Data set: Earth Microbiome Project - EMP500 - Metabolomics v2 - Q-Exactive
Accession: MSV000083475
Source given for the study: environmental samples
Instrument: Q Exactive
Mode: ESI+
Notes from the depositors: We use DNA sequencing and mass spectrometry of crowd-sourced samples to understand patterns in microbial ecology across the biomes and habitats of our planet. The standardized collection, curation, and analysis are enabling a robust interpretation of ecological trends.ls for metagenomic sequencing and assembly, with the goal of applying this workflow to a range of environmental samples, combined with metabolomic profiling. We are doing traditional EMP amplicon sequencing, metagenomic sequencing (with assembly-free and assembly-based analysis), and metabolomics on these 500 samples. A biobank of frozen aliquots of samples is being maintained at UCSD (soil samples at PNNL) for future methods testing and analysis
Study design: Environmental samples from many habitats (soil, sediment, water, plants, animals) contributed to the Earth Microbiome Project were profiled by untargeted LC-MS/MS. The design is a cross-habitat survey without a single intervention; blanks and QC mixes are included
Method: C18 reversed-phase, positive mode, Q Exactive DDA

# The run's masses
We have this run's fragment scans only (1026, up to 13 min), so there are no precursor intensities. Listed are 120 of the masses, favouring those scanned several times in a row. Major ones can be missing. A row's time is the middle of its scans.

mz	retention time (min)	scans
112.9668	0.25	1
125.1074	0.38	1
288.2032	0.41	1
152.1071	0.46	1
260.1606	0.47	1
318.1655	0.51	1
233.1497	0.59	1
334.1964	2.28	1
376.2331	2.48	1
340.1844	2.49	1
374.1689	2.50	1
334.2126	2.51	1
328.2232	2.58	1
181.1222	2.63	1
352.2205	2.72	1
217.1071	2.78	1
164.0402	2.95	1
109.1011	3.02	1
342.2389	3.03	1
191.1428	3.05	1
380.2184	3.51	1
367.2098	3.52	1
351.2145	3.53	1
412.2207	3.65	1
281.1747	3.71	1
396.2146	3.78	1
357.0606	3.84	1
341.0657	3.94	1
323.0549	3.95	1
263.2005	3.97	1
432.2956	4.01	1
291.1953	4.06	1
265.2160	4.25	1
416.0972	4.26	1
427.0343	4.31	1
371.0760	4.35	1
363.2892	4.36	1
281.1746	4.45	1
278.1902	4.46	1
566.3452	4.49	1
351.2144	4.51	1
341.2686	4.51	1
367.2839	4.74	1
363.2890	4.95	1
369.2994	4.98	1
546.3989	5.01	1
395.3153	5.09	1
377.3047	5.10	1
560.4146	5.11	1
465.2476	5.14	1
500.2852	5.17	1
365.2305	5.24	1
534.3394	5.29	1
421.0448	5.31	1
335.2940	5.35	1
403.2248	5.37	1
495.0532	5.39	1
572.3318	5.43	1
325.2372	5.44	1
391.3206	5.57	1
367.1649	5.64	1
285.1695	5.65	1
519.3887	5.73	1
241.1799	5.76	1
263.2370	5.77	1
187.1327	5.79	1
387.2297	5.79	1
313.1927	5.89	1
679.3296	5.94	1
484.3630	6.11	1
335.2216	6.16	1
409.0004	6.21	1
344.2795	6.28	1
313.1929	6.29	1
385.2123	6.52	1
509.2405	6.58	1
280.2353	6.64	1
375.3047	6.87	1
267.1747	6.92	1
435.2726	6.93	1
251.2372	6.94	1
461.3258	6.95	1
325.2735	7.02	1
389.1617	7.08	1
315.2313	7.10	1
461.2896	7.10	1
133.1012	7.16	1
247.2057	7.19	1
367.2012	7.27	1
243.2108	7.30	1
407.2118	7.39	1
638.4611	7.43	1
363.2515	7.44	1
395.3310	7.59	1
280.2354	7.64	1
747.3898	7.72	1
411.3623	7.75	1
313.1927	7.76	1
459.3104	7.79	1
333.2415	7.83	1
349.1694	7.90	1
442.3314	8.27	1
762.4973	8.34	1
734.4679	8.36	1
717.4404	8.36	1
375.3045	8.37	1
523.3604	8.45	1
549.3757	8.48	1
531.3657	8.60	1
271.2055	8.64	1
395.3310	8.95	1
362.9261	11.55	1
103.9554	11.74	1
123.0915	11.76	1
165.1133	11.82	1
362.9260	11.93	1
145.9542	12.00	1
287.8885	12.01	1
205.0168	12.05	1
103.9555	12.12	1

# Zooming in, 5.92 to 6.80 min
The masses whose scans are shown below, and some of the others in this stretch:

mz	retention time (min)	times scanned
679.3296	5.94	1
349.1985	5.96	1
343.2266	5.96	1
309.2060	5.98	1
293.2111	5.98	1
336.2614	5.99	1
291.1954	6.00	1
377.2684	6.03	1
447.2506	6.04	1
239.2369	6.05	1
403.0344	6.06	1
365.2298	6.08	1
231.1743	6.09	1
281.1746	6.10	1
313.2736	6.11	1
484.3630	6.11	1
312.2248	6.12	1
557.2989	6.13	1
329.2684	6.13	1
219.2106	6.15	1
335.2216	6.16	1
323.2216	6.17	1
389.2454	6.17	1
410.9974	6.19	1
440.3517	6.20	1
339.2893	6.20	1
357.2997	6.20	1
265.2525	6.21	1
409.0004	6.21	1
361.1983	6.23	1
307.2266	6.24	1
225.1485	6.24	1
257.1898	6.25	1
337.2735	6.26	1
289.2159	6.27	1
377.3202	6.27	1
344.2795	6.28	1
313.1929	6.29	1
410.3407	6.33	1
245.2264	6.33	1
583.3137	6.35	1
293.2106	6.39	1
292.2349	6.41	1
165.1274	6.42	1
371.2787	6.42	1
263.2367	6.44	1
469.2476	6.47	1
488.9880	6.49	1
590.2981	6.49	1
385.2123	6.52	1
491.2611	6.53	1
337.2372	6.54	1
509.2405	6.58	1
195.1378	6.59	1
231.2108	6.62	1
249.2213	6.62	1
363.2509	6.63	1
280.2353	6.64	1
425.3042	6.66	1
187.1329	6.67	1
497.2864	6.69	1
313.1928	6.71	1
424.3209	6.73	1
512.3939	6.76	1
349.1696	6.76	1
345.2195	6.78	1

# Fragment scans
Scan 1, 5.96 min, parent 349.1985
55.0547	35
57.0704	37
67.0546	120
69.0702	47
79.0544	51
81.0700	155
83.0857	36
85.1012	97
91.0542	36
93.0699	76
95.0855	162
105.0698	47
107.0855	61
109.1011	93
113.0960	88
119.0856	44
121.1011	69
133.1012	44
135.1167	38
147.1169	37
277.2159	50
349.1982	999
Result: The ion is C18H30NaO5+. This ion alone may not settle the call.
Fragment ions: m/z 349.1982 C18H30NaO5+ (precursor) | m/z 119.0856 C9H11+ | m/z 113.0960 C7H13O+ | m/z 109.1011 C8H13+ | m/z 107.0855 C8H11+ | m/z 105.0698 C8H9+ | m/z 95.0855 C7H11+ | m/z 93.0699 C7H9+ | m/z 91.0542 C7H7+ | m/z 85.1012 C6H13+ | m/z 83.0857 C6H11+ | m/z 81.0700 C6H9+ | m/z 79.0544 C6H7+ | m/z 69.0702 C5H9+ | m/z 67.0546 C5H7+ | m/z 57.0704 C4H9+ | m/z 55.0547 C4H7+

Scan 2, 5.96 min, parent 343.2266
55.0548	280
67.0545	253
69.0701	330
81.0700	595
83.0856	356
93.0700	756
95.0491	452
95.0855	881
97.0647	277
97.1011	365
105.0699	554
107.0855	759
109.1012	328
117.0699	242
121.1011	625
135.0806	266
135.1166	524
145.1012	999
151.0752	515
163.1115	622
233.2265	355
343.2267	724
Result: The ion is C22H31O3+.
Fragment ions: m/z 343.2267 C22H31O3+ (precursor) | m/z 163.1115 C11H15O+ | m/z 151.0752 C9H11O2+ | m/z 145.1012 C11H13+ | m/z 135.0806 C9H11O+ | m/z 117.0699 C9H9+ | m/z 109.1012 C8H13+ | m/z 107.0855 C8H11+ | m/z 105.0699 C8H9+ | m/z 97.1011 C7H13+ | m/z 97.0647 C6H9O+ | m/z 95.0855 C7H11+ | m/z 95.0491 C6H7O+ | m/z 93.0700 C7H9+ | m/z 83.0856 C6H11+ | m/z 81.0700 C6H9+ | m/z 69.0701 C5H9+ | m/z 67.0545 C5H7+ | m/z 55.0548 C4H7+

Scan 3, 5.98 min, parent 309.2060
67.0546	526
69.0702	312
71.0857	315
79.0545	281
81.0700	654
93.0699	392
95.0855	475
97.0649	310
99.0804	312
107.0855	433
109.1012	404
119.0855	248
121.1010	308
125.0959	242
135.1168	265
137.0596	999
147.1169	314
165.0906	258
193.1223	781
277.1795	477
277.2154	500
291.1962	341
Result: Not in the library, but it fragments like FA 18:3;O offset by +13.9793 = +O -H2. Ion C18H29O4+, neutral C18H28O4. The scaffold is a hypothesis.
Fragment ions: m/z 291.1962 C18H27O3+ (H2O lost) | m/z 193.1223 C12H17O2+ | m/z 165.0906 C10H13O2+ | m/z 137.0596 C8H9O2+ | m/z 125.0959 C8H13O+ | m/z 119.0855 C9H11+ | m/z 109.1012 C8H13+ | m/z 107.0855 C8H11+ | m/z 99.0804 C6H11O+ | m/z 97.0649 C6H9O+ | m/z 95.0855 C7H11+ | m/z 93.0699 C7H9+ | m/z 81.0700 C6H9+ | m/z 79.0545 C6H7+ | m/z 71.0857 C5H11+ | m/z 69.0702 C5H9+ | m/z 67.0546 C5H7+

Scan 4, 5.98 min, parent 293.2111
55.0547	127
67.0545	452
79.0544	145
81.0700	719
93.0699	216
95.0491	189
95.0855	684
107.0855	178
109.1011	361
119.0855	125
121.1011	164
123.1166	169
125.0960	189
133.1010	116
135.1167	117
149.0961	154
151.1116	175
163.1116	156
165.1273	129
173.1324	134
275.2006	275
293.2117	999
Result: The ion is C18H29O3+. Likely class: Fatty Acyls. May be an in-source fragment.
Fragment ions: m/z 293.2117 C18H29O3+ (precursor) | m/z 275.2006 C18H27O2+ (H2O lost) | m/z 173.1324 C13H17+ | m/z 165.1273 C11H17O+ | m/z 163.1116 C11H15O+ | m/z 151.1116 C10H15O+ | m/z 149.0961 C10H13O+ | m/z 125.0960 C8H13O+ | m/z 123.1166 C9H15+ | m/z 119.0855 C9H11+ | m/z 109.1011 C8H13+ | m/z 107.0855 C8H11+ | m/z 95.0855 C7H11+ | m/z 95.0491 C6H7O+ | m/z 93.0699 C7H9+ | m/z 81.0700 C6H9+ | m/z 79.0544 C6H7+ | m/z 67.0545 C5H7+ | m/z 55.0547 C4H7+

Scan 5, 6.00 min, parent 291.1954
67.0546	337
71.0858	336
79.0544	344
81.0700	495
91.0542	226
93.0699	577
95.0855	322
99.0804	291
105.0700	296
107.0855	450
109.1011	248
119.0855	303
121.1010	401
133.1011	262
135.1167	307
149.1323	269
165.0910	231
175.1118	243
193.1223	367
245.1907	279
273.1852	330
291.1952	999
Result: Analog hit: FA 18:4 | [M+H]+ | delta +13.9793 | +O -H2. So [M+H]+ of C18H26O3. Most simply CH2 oxidized to a carbonyl, position undetermined. The link is tentative.
Fragment ions: m/z 291.1952 C18H27O3+ (precursor) | m/z 273.1852 C18H25O2+ (H2O lost) | m/z 193.1223 C12H17O2+ (C6H10O lost) | m/z 175.1118 C12H15O+ | m/z 165.0910 C10H13O2+ | m/z 149.1323 C11H17+ | m/z 119.0855 C9H11+ | m/z 109.1011 C8H13+ | m/z 107.0855 C8H11+ | m/z 105.0700 C8H9+ | m/z 99.0804 C6H11O+ | m/z 95.0855 C7H11+ | m/z 93.0699 C7H9+ | m/z 91.0542 C7H7+ | m/z 81.0700 C6H9+ | m/z 79.0544 C6H7+ | m/z 71.0858 C5H11+ | m/z 67.0546 C5H7+

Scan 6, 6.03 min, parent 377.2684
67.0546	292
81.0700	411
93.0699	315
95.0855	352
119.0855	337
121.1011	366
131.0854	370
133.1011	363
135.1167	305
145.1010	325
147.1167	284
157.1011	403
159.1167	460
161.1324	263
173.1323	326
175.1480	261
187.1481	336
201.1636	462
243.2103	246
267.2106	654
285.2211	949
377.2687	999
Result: The ion is C23H37O4+.
Fragment ions: m/z 377.2687 C23H37O4+ (precursor) | m/z 285.2211 C20H29O+ (C3H8O3 lost) | m/z 267.2106 C20H27+ | m/z 243.2103 C18H27+ | m/z 201.1636 C15H21+ | m/z 187.1481 C14H19+ | m/z 175.1480 C13H19+ | m/z 173.1323 C13H17+ | m/z 161.1324 C12H17+ | m/z 159.1167 C12H15+ | m/z 157.1011 C12H13+ | m/z 145.1010 C11H13+ | m/z 131.0854 C10H11+ | m/z 119.0855 C9H11+ | m/z 95.0855 C7H11+ | m/z 93.0699 C7H9+ | m/z 81.0700 C6H9+ | m/z 67.0546 C5H7+

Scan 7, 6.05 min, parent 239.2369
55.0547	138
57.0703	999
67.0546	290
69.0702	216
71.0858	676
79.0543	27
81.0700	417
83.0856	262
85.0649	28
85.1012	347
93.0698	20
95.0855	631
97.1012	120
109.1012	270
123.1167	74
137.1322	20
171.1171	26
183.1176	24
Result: The ion is C16H31O+. Likely class: Fatty Acyls.
Fragment ions: m/z 123.1167 C9H15+ | m/z 109.1012 C8H13+ | m/z 97.1012 C7H13+ | m/z 95.0855 C7H11+ | m/z 85.1012 C6H13+ | m/z 83.0856 C6H11+ | m/z 81.0700 C6H9+ | m/z 71.0858 C5H11+ | m/z 69.0702 C5H9+ | m/z 67.0546 C5H7+ | m/z 57.0703 C4H9+ | m/z 55.0547 C4H7+

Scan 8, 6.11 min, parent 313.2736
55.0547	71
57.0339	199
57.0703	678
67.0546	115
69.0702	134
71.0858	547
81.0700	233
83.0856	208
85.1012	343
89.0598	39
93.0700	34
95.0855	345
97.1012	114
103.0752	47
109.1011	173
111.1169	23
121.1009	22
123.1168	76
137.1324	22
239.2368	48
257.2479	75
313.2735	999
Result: The ion is C19H37O3+. Likely class: Glycerolipids.
Fragment ions: m/z 313.2735 C19H37O3+ (precursor) | m/z 257.2479 C16H33O2+ (C3H4O lost) | m/z 239.2368 C16H31O+ (C3H6O2 lost) | m/z 123.1168 C9H15+ | m/z 109.1011 C8H13+ | m/z 103.0752 C5H11O2+ | m/z 97.1012 C7H13+ | m/z 95.0855 C7H11+ | m/z 93.0700 C7H9+ | m/z 85.1012 C6H13+ | m/z 83.0856 C6H11+ | m/z 81.0700 C6H9+ | m/z 71.0858 C5H11+ | m/z 69.0702 C5H9+ | m/z 67.0546 C5H7+ | m/z 57.0703 C4H9+ | m/z 57.0339 C3H5O+ | m/z 55.0547 C4H7+

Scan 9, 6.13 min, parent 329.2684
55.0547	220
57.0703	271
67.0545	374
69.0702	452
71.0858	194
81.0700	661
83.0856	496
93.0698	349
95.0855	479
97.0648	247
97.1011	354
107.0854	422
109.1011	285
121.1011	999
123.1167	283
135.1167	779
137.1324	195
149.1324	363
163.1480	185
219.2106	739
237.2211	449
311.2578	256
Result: Likely formula C19H36O4 ([M+H]+, ion C19H37O4+). Likely class: Glycerolipids.
Fragment ions: m/z 311.2578 C19H35O3+ (H2O lost) | m/z 237.2211 C16H29O+ (C3H8O3 lost) | m/z 219.2106 C16H27+ | m/z 163.1480 C12H19+ | m/z 149.1324 C11H17+ | m/z 137.1324 C10H17+ | m/z 123.1167 C9H15+ | m/z 109.1011 C8H13+ | m/z 107.0854 C8H11+ | m/z 97.1011 C7H13+ | m/z 97.0648 C6H9O+ | m/z 95.0855 C7H11+ | m/z 93.0698 C7H9+ | m/z 83.0856 C6H11+ | m/z 81.0700 C6H9+ | m/z 71.0858 C5H11+ | m/z 69.0702 C5H9+ | m/z 67.0545 C5H7+ | m/z 57.0703 C4H9+ | m/z 55.0547 C4H7+

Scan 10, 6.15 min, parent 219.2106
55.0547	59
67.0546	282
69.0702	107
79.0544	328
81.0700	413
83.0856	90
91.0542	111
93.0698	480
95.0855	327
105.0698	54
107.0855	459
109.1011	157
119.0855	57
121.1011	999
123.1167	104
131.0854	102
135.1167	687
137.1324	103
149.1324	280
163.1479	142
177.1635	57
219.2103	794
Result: The ion is C16H27+. May be an in-source fragment.
Fragment ions: m/z 219.2103 C16H27+ (precursor) | m/z 177.1635 C13H21+ (C3H6 lost) | m/z 163.1479 C12H19+ (C4H8 lost) | m/z 149.1324 C11H17+ (C5H10 lost) | m/z 137.1324 C10H17+ (C6H10 lost) | m/z 123.1167 C9H15+ (C7H12 lost) | m/z 119.0855 C9H11+ | m/z 109.1011 C8H13+ | m/z 107.0855 C8H11+ | m/z 105.0698 C8H9+ | m/z 95.0855 C7H11+ | m/z 93.0698 C7H9+ | m/z 91.0542 C7H7+ | m/z 83.0856 C6H11+ | m/z 81.0700 C6H9+ | m/z 79.0544 C6H7+ | m/z 69.0702 C5H9+ | m/z 67.0546 C5H7+ | m/z 55.0547 C4H7+

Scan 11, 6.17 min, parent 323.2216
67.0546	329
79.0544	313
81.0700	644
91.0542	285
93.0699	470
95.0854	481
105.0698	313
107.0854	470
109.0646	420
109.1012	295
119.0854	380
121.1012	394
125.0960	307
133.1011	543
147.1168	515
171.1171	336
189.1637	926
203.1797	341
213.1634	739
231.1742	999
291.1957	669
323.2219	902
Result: The ion is C19H31O4+.
Fragment ions: m/z 323.2219 C19H31O4+ (precursor) | m/z 291.1957 C18H27O3+ (CH4O lost) | m/z 231.1742 C16H23O+ (C3H8O3 lost) | m/z 213.1634 C16H21+ | m/z 203.1797 C15H23+ | m/z 189.1637 C14H21+ | m/z 171.1171 C13H15+ | m/z 125.0960 C8H13O+ | m/z 119.0854 C9H11+ | m/z 109.1012 C8H13+ | m/z 109.0646 C7H9O+ | m/z 107.0854 C8H11+ | m/z 105.0698 C8H9+ | m/z 95.0854 C7H11+ | m/z 93.0699 C7H9+ | m/z 91.0542 C7H7+ | m/z 81.0700 C6H9+ | m/z 79.0544 C6H7+ | m/z 67.0546 C5H7+

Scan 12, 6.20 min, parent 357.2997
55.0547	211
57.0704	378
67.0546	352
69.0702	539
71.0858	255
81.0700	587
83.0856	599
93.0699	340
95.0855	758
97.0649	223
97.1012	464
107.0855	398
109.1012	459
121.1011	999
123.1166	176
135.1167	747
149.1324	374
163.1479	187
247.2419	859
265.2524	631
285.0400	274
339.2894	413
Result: Lipid MG 18:1 (C21H40O4, [M+H]+); chains and positions are not fixed.
Fragment ions: m/z 339.2894 C21H39O3+ (H2O lost) | m/z 265.2524 C18H33O+ (C3H8O3 lost) | m/z 247.2419 C18H31+ | m/z 163.1479 C12H19+ | m/z 149.1324 C11H17+ | m/z 123.1166 C9H15+ | m/z 109.1012 C8H13+ | m/z 107.0855 C8H11+ | m/z 97.1012 C7H13+ | m/z 97.0649 C6H9O+ | m/z 95.0855 C7H11+ | m/z 93.0699 C7H9+ | m/z 83.0856 C6H11+ | m/z 81.0700 C6H9+ | m/z 71.0858 C5H11+ | m/z 69.0702 C5H9+ | m/z 67.0546 C5H7+ | m/z 57.0704 C4H9+ | m/z 55.0547 C4H7+

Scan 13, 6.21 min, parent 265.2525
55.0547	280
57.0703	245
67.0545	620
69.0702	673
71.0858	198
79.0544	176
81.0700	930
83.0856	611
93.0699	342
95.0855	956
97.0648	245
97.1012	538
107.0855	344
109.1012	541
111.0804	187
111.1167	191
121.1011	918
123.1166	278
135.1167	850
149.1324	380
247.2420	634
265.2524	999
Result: The ion is C18H33O+. Likely class: Fatty Acyls.
Fragment ions: m/z 265.2524 C18H33O+ (precursor) | m/z 247.2420 C18H31+ (H2O lost) | m/z 149.1324 C11H17+ | m/z 123.1166 C9H15+ | m/z 111.1167 C8H15+ | m/z 111.0804 C7H11O+ | m/z 109.1012 C8H13+ | m/z 107.0855 C8H11+ | m/z 97.1012 C7H13+ | m/z 97.0648 C6H9O+ | m/z 95.0855 C7H11+ | m/z 93.0699 C7H9+ | m/z 83.0856 C6H11+ | m/z 81.0700 C6H9+ | m/z 79.0544 C6H7+ | m/z 71.0858 C5H11+ | m/z 69.0702 C5H9+ | m/z 67.0545 C5H7+ | m/z 57.0703 C4H9+ | m/z 55.0547 C4H7+

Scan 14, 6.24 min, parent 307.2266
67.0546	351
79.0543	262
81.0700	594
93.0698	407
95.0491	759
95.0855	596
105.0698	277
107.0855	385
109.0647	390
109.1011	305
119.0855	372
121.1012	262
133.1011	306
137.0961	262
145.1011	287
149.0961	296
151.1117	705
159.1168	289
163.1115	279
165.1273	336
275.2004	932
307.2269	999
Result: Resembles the [M+H-H2O]+ spectrum of FA 18:3;O2 (m/z 293.2111); the precursor differs by +CH2. That gives C19H31O3+. Probably one more CH2 (methylated form or homolog); the site is not known. The formula is firmer than the structure.
Fragment ions: m/z 307.2269 C19H31O3+ (precursor) | m/z 275.2004 C18H27O2+ (CH4O lost) | m/z 165.1273 C11H17O+ | m/z 163.1115 C11H15O+ | m/z 159.1168 C12H15+ | m/z 151.1117 C10H15O+ | m/z 149.0961 C10H13O+ | m/z 145.1011 C11H13+ | m/z 137.0961 C9H13O+ | m/z 119.0855 C9H11+ | m/z 109.1011 C8H13+ | m/z 109.0647 C7H9O+ | m/z 107.0855 C8H11+ | m/z 105.0698 C8H9+ | m/z 95.0855 C7H11+ | m/z 95.0491 C6H7O+ | m/z 93.0698 C7H9+ | m/z 81.0700 C6H9+ | m/z 79.0543 C6H7+ | m/z 67.0546 C5H7+

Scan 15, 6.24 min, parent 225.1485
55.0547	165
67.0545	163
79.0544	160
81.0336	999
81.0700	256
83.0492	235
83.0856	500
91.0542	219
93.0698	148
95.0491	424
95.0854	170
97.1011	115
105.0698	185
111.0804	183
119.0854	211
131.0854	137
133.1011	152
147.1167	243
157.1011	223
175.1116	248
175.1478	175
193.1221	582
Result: The ion is C13H21O3+.
Fragment ions: m/z 193.1221 C12H17O2+ (CH4O lost) | m/z 175.1116 C12H15O+ | m/z 157.1011 C12H13+ | m/z 131.0854 C10H11+ | m/z 119.0854 C9H11+ | m/z 111.0804 C7H11O+ | m/z 105.0698 C8H9+ | m/z 97.1011 C7H13+ | m/z 95.0854 C7H11+ | m/z 95.0491 C6H7O+ | m/z 93.0698 C7H9+ | m/z 91.0542 C7H7+ | m/z 83.0856 C6H11+ | m/z 83.0492 C5H7O+ | m/z 81.0700 C6H9+ | m/z 81.0336 C5H5O+ | m/z 79.0544 C6H7+ | m/z 67.0545 C5H7+ | m/z 55.0547 C4H7+

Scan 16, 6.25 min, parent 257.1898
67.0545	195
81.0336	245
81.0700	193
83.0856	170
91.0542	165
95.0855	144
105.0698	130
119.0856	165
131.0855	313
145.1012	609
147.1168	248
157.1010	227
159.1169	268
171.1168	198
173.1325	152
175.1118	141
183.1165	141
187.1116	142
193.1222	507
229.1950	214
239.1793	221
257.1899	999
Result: The ion is C18H25O+.
Fragment ions: m/z 257.1899 C18H25O+ (precursor) | m/z 239.1793 C18H23+ (H2O lost) | m/z 229.1950 C17H25+ (CO lost) | m/z 187.1116 C13H15O+ (C5H10 lost) | m/z 183.1165 C14H15+ (C4H10O lost) | m/z 175.1118 C12H15O+ (C6H10 lost) | m/z 173.1325 C13H17+ (C5H8O lost) | m/z 171.1168 C13H15+ (C5H10O lost) | m/z 159.1169 C12H15+ (C6H10O lost) | m/z 157.1010 C12H13+ | m/z 145.1012 C11H13+ | m/z 131.0855 C10H11+ | m/z 119.0856 C9H11+ | m/z 105.0698 C8H9+ | m/z 95.0855 C7H11+ | m/z 91.0542 C7H7+ | m/z 83.0856 C6H11+ | m/z 81.0700 C6H9+ | m/z 81.0336 C5H5O+ | m/z 67.0545 C5H7+

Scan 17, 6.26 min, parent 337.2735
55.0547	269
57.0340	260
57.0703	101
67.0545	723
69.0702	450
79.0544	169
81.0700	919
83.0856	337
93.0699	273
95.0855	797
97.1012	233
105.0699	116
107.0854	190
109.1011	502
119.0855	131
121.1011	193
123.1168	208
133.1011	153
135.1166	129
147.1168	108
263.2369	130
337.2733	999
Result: The ion is C21H37O3+.
Fragment ions: m/z 337.2733 C21H37O3+ (precursor) | m/z 263.2369 C18H31O+ (C3H6O2 lost) | m/z 123.1168 C9H15+ | m/z 119.0855 C9H11+ | m/z 109.1011 C8H13+ | m/z 107.0854 C8H11+ | m/z 105.0699 C8H9+ | m/z 97.1012 C7H13+ | m/z 95.0855 C7H11+ | m/z 93.0699 C7H9+ | m/z 83.0856 C6H11+ | m/z 81.0700 C6H9+ | m/z 79.0544 C6H7+ | m/z 69.0702 C5H9+ | m/z 67.0545 C5H7+ | m/z 57.0703 C4H9+ | m/z 57.0340 C3H5O+ | m/z 55.0547 C4H7+

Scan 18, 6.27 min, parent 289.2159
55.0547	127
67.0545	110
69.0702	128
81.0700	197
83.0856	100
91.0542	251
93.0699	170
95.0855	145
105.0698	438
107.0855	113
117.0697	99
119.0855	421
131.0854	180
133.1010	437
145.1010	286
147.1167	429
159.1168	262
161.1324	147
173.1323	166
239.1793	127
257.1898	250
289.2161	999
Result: The ion is C19H29O2+.
Fragment ions: m/z 289.2161 C19H29O2+ (precursor) | m/z 257.1898 C18H25O+ (CH4O lost) | m/z 239.1793 C18H23+ | m/z 173.1323 C13H17+ | m/z 161.1324 C12H17+ | m/z 159.1168 C12H15+ | m/z 145.1010 C11H13+ | m/z 131.0854 C10H11+ | m/z 119.0855 C9H11+ | m/z 117.0697 C9H9+ | m/z 107.0855 C8H11+ | m/z 105.0698 C8H9+ | m/z 95.0855 C7H11+ | m/z 93.0699 C7H9+ | m/z 91.0542 C7H7+ | m/z 83.0856 C6H11+ | m/z 81.0700 C6H9+ | m/z 69.0702 C5H9+ | m/z 67.0545 C5H7+ | m/z 55.0547 C4H7+

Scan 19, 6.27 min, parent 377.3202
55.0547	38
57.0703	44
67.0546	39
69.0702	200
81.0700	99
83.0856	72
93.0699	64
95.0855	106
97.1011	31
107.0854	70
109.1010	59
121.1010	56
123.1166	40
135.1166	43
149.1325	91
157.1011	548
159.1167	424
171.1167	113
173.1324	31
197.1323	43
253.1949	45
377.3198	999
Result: The ion is C28H41+.
Fragment ions: m/z 377.3198 C28H41+ (precursor) | m/z 253.1949 C19H25+ | m/z 197.1323 C15H17+ | m/z 173.1324 C13H17+ | m/z 171.1167 C13H15+ | m/z 159.1167 C12H15+ | m/z 157.1011 C12H13+ | m/z 149.1325 C11H17+ | m/z 123.1166 C9H15+ | m/z 109.1010 C8H13+ | m/z 107.0854 C8H11+ | m/z 97.1011 C7H13+ | m/z 95.0855 C7H11+ | m/z 93.0699 C7H9+ | m/z 83.0856 C6H11+ | m/z 81.0700 C6H9+ | m/z 69.0702 C5H9+ | m/z 67.0546 C5H7+ | m/z 57.0703 C4H9+ | m/z 55.0547 C4H7+
Candidates for C28H44O2 [M+H-2H2O]+, with the chance of each: 6% CC1=C(C=CC2=CCCC3(C)C2CCC3C(C)C=CC(C)C(C)C)CC(O)CC1O | 5% CC(C)C(C)C=CC(C)C1CCC2C3=C(CCC21C)C1(C)CCC(O)CC1(O)C=C3 (in silico) | 89% something else

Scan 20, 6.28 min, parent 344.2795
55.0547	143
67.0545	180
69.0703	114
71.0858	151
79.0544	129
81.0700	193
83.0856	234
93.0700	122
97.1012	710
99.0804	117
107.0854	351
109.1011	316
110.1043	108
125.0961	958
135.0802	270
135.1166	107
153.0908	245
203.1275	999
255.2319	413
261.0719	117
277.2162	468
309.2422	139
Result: The ion is C19H38NO4+. Likely class: Fatty Acyls.
Fragment ions: m/z 309.2422 C19H33O3+ (H2O + NH3 lost) | m/z 277.2162 C18H29O2+ | m/z 255.2319 C16H31O2+ (C3H7NO2 lost) | m/z 203.1275 C10H19O4+ | m/z 153.0908 C9H13O2+ | m/z 135.0802 C9H11O+ | m/z 125.0961 C8H13O+ | m/z 109.1011 C8H13+ | m/z 107.0854 C8H11+ | m/z 99.0804 C6H11O+ | m/z 97.1012 C7H13+ | m/z 93.0700 C7H9+ | m/z 83.0856 C6H11+ | m/z 81.0700 C6H9+ | m/z 79.0544 C6H7+ | m/z 71.0858 C5H11+ | m/z 69.0703 C5H9+ | m/z 67.0545 C5H7+ | m/z 55.0547 C4H7+

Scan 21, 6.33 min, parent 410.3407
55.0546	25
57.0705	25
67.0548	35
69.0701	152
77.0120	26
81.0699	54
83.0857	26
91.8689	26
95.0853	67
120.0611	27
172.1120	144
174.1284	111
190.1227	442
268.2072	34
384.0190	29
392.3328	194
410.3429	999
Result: Likely formula C28H43NO ([M+H]+, ion C28H44NO+).
Fragment ions: m/z 410.3429 C28H44NO+ (precursor) | m/z 190.1227 C12H16NO+ | m/z 174.1284 C12H16N+ | m/z 172.1120 C12H14N+ | m/z 95.0853 C7H11+ | m/z 83.0857 C6H11+ | m/z 81.0699 C6H9+ | m/z 69.0701 C5H9+ | m/z 67.0548 C5H7+ | m/z 57.0705 C4H9+ | m/z 55.0546 C4H7+

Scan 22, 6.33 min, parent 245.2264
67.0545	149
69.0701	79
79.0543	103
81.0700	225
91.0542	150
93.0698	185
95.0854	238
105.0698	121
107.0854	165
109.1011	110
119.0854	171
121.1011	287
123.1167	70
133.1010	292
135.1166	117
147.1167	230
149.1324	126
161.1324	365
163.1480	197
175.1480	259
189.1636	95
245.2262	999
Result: The ion is C18H29+.
Fragment ions: m/z 245.2262 C18H29+ (precursor) | m/z 189.1636 C14H21+ (C4H8 lost) | m/z 175.1480 C13H19+ (C5H10 lost) | m/z 163.1480 C12H19+ (C6H10 lost) | m/z 161.1324 C12H17+ (C6H12 lost) | m/z 149.1324 C11H17+ (C7H12 lost) | m/z 123.1167 C9H15+ | m/z 119.0854 C9H11+ | m/z 109.1011 C8H13+ | m/z 107.0854 C8H11+ | m/z 105.0698 C8H9+ | m/z 95.0854 C7H11+ | m/z 93.0698 C7H9+ | m/z 91.0542 C7H7+ | m/z 81.0700 C6H9+ | m/z 79.0543 C6H7+ | m/z 69.0701 C5H9+ | m/z 67.0545 C5H7+

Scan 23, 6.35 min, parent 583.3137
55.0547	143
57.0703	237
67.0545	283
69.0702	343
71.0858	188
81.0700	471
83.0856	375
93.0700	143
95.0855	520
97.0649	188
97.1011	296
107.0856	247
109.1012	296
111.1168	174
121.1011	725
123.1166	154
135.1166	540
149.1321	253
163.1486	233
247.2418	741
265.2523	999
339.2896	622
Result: Tentatively the lipid SQMG 18:1 (C27H50O11S, [M+H]+).
Fragment ions: m/z 339.2896 C21H39O3+ | m/z 265.2523 C18H33O+ | m/z 247.2418 C18H31+ | m/z 163.1486 C12H19+ | m/z 149.1321 C11H17+ | m/z 123.1166 C9H15+ | m/z 111.1168 C8H15+ | m/z 109.1012 C8H13+ | m/z 107.0856 C8H11+ | m/z 97.1011 C7H13+ | m/z 97.0649 C6H9O+ | m/z 95.0855 C7H11+ | m/z 93.0700 C7H9+ | m/z 83.0856 C6H11+ | m/z 81.0700 C6H9+ | m/z 71.0858 C5H11+ | m/z 69.0702 C5H9+ | m/z 67.0545 C5H7+ | m/z 57.0703 C4H9+ | m/z 55.0547 C4H7+

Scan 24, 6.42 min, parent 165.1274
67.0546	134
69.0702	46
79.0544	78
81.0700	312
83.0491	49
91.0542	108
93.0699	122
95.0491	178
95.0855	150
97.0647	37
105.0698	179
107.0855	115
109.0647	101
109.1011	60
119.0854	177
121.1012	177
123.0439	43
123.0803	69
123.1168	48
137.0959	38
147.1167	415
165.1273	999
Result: The ion is C11H17O+. Likely class: Organooxygen compounds.
Fragment ions: m/z 165.1273 C11H17O+ (precursor) | m/z 137.0959 C9H13O+ (C2H4 lost) | m/z 123.1168 C9H15+ (C2H2O lost) | m/z 123.0803 C8H11O+ (C3H6 lost) | m/z 119.0854 C9H11+ (C2H6O lost) | m/z 109.1011 C8H13+ (C3H4O lost) | m/z 109.0647 C7H9O+ (C4H8 lost) | m/z 107.0855 C8H11+ (C3H6O lost) | m/z 105.0698 C8H9+ (C3H8O lost) | m/z 97.0647 C6H9O+ (C5H8 lost) | m/z 95.0855 C7H11+ (C4H6O lost) | m/z 95.0491 C6H7O+ (C5H10 lost) | m/z 93.0699 C7H9+ (C4H8O lost) | m/z 91.0542 C7H7+ (C4H10O lost) | m/z 83.0491 C5H7O+ (C6H10 lost) | m/z 81.0700 C6H9+ (C5H8O lost) | m/z 79.0544 C6H7+ (C5H10O lost) | m/z 69.0702 C5H9+ (C6H8O lost) | m/z 67.0546 C5H7+ (C6H10O lost)

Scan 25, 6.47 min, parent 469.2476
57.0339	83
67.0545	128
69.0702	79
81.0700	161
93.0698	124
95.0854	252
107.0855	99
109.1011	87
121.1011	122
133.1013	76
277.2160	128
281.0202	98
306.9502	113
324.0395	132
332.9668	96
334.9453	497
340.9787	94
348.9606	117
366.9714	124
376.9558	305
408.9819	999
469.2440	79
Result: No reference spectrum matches. No formula scored well. Fragments with one fitting formula: 109.1011 C8H13+, 107.0855 C8H11+, 95.0854 C7H11+, 93.0698 C7H9+, 81.0700 C6H9+, 69.0702 C5H9+, 67.0545 C5H7+, 57.0339 C3H5O+.

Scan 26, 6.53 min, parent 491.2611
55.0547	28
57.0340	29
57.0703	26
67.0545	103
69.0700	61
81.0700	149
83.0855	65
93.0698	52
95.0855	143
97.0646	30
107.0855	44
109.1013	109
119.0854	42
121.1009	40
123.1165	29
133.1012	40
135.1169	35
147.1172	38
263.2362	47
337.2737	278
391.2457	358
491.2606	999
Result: Tentative composition C25H40NaO8+.
Fragment ions: m/z 491.2606 C25H40NaO8+ (precursor) | m/z 391.2457 C21H36NaO5+ | m/z 337.2737 C21H37O3+ | m/z 263.2362 C18H31O+ | m/z 123.1165 C9H15+ | m/z 119.0854 C9H11+ | m/z 109.1013 C8H13+ | m/z 107.0855 C8H11+ | m/z 97.0646 C6H9O+ | m/z 95.0855 C7H11+ | m/z 93.0698 C7H9+ | m/z 83.0855 C6H11+ | m/z 81.0700 C6H9+ | m/z 69.0700 C5H9+ | m/z 67.0545 C5H7+ | m/z 57.0703 C4H9+ | m/z 57.0340 C3H5O+ | m/z 55.0547 C4H7+

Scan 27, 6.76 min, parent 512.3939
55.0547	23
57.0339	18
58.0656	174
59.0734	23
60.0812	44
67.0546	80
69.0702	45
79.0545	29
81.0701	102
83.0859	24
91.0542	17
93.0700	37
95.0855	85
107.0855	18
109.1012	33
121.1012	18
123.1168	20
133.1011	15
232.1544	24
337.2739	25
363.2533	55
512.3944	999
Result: Likely formula C29H53NO6 ([M+H]+, ion C29H54NO6+). This scan alone may not settle the call.
Fragment ions: m/z 512.3944 C29H54NO6+ (precursor) | m/z 337.2739 C21H37O3+ | m/z 232.1544 C11H22NO4+ | m/z 123.1168 C9H15+ | m/z 109.1012 C8H13+ | m/z 107.0855 C8H11+ | m/z 95.0855 C7H11+ | m/z 93.0700 C7H9+ | m/z 91.0542 C7H7+ | m/z 83.0859 C6H11+ | m/z 81.0701 C6H9+ | m/z 79.0545 C6H7+ | m/z 69.0702 C5H9+ | m/z 67.0546 C5H7+ | m/z 60.0812 C3H10N+ | m/z 58.0656 C3H8N+ | m/z 57.0339 C3H5O+ | m/z 55.0547 C4H7+
Candidates for C29H53NO6 [M+H]+, with the chance of each: 13% CCCCCCCCCCCCCC(=O)OCCN1C(C)(C)CC(OC(=O)CCC(=O)O)CC1(C)C (in silico) | 87% something else

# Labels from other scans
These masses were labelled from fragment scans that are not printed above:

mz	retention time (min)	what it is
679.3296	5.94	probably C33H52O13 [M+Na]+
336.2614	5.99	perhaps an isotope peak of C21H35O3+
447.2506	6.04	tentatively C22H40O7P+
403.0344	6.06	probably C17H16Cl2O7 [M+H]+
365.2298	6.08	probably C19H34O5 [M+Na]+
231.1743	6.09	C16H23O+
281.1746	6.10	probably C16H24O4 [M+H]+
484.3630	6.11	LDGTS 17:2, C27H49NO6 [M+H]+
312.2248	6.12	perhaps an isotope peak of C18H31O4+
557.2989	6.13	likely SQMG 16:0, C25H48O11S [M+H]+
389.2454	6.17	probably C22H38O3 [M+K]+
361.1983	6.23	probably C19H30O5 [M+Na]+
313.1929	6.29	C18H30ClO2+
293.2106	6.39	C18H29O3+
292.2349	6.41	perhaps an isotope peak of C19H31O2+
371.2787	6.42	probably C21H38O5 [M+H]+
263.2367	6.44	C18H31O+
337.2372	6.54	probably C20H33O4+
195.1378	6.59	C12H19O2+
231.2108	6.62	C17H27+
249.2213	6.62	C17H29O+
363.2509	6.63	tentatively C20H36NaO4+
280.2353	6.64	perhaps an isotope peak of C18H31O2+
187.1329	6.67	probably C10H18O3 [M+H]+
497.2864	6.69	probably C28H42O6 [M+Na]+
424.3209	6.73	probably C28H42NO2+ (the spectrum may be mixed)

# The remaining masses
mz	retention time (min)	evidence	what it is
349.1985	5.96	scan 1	probably C18H30NaO5+
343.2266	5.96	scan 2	C22H31O3+
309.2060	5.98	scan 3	C18H29O4+
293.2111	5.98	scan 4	C18H29O3+
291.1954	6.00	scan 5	probably C18H26O3 [M+H]+
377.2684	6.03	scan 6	C23H37O4+
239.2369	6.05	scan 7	C16H31O+
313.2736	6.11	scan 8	C19H37O3+
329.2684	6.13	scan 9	probably C19H36O4 [M+H]+
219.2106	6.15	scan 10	C16H27+
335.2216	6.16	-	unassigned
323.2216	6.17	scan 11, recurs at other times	C19H31O4+ (perhaps background, or a peak's tail)
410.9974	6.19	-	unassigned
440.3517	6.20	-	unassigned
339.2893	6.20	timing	probably [M+H-H2O]+ of the molecule that gives 357.2997 (MG 18:1)
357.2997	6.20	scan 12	MG 18:1, C21H40O4 [M+H]+
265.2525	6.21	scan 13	C18H33O+
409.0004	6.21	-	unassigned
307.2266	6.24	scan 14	C19H31O3+
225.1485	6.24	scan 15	C13H21O3+
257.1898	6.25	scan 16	C18H25O+
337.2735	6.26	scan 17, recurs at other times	C21H37O3+ (perhaps background, or a peak's tail)
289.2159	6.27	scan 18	C19H29O2+
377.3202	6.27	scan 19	C28H41+
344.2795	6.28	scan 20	C19H38NO4+
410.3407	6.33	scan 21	probably C28H43NO [M+H]+
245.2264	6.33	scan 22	C18H29+
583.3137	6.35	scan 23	tentatively SQMG 18:1, C27H50O11S [M+H]+
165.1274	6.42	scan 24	C11H17O+
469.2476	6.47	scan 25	unassigned
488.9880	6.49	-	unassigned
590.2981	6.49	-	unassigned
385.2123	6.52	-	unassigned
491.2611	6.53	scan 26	tentatively C25H40NaO8+
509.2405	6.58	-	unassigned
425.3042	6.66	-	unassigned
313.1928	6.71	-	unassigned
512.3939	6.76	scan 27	probably C29H53NO6 [M+H]+
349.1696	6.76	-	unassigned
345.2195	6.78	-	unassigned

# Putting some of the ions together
- At 6.20 min, 2 masses probably come from one molecule, MG 18:1 (C21H40O4): 357.2997 [M+H]+ and 339.2893 [M+H-H2O]+.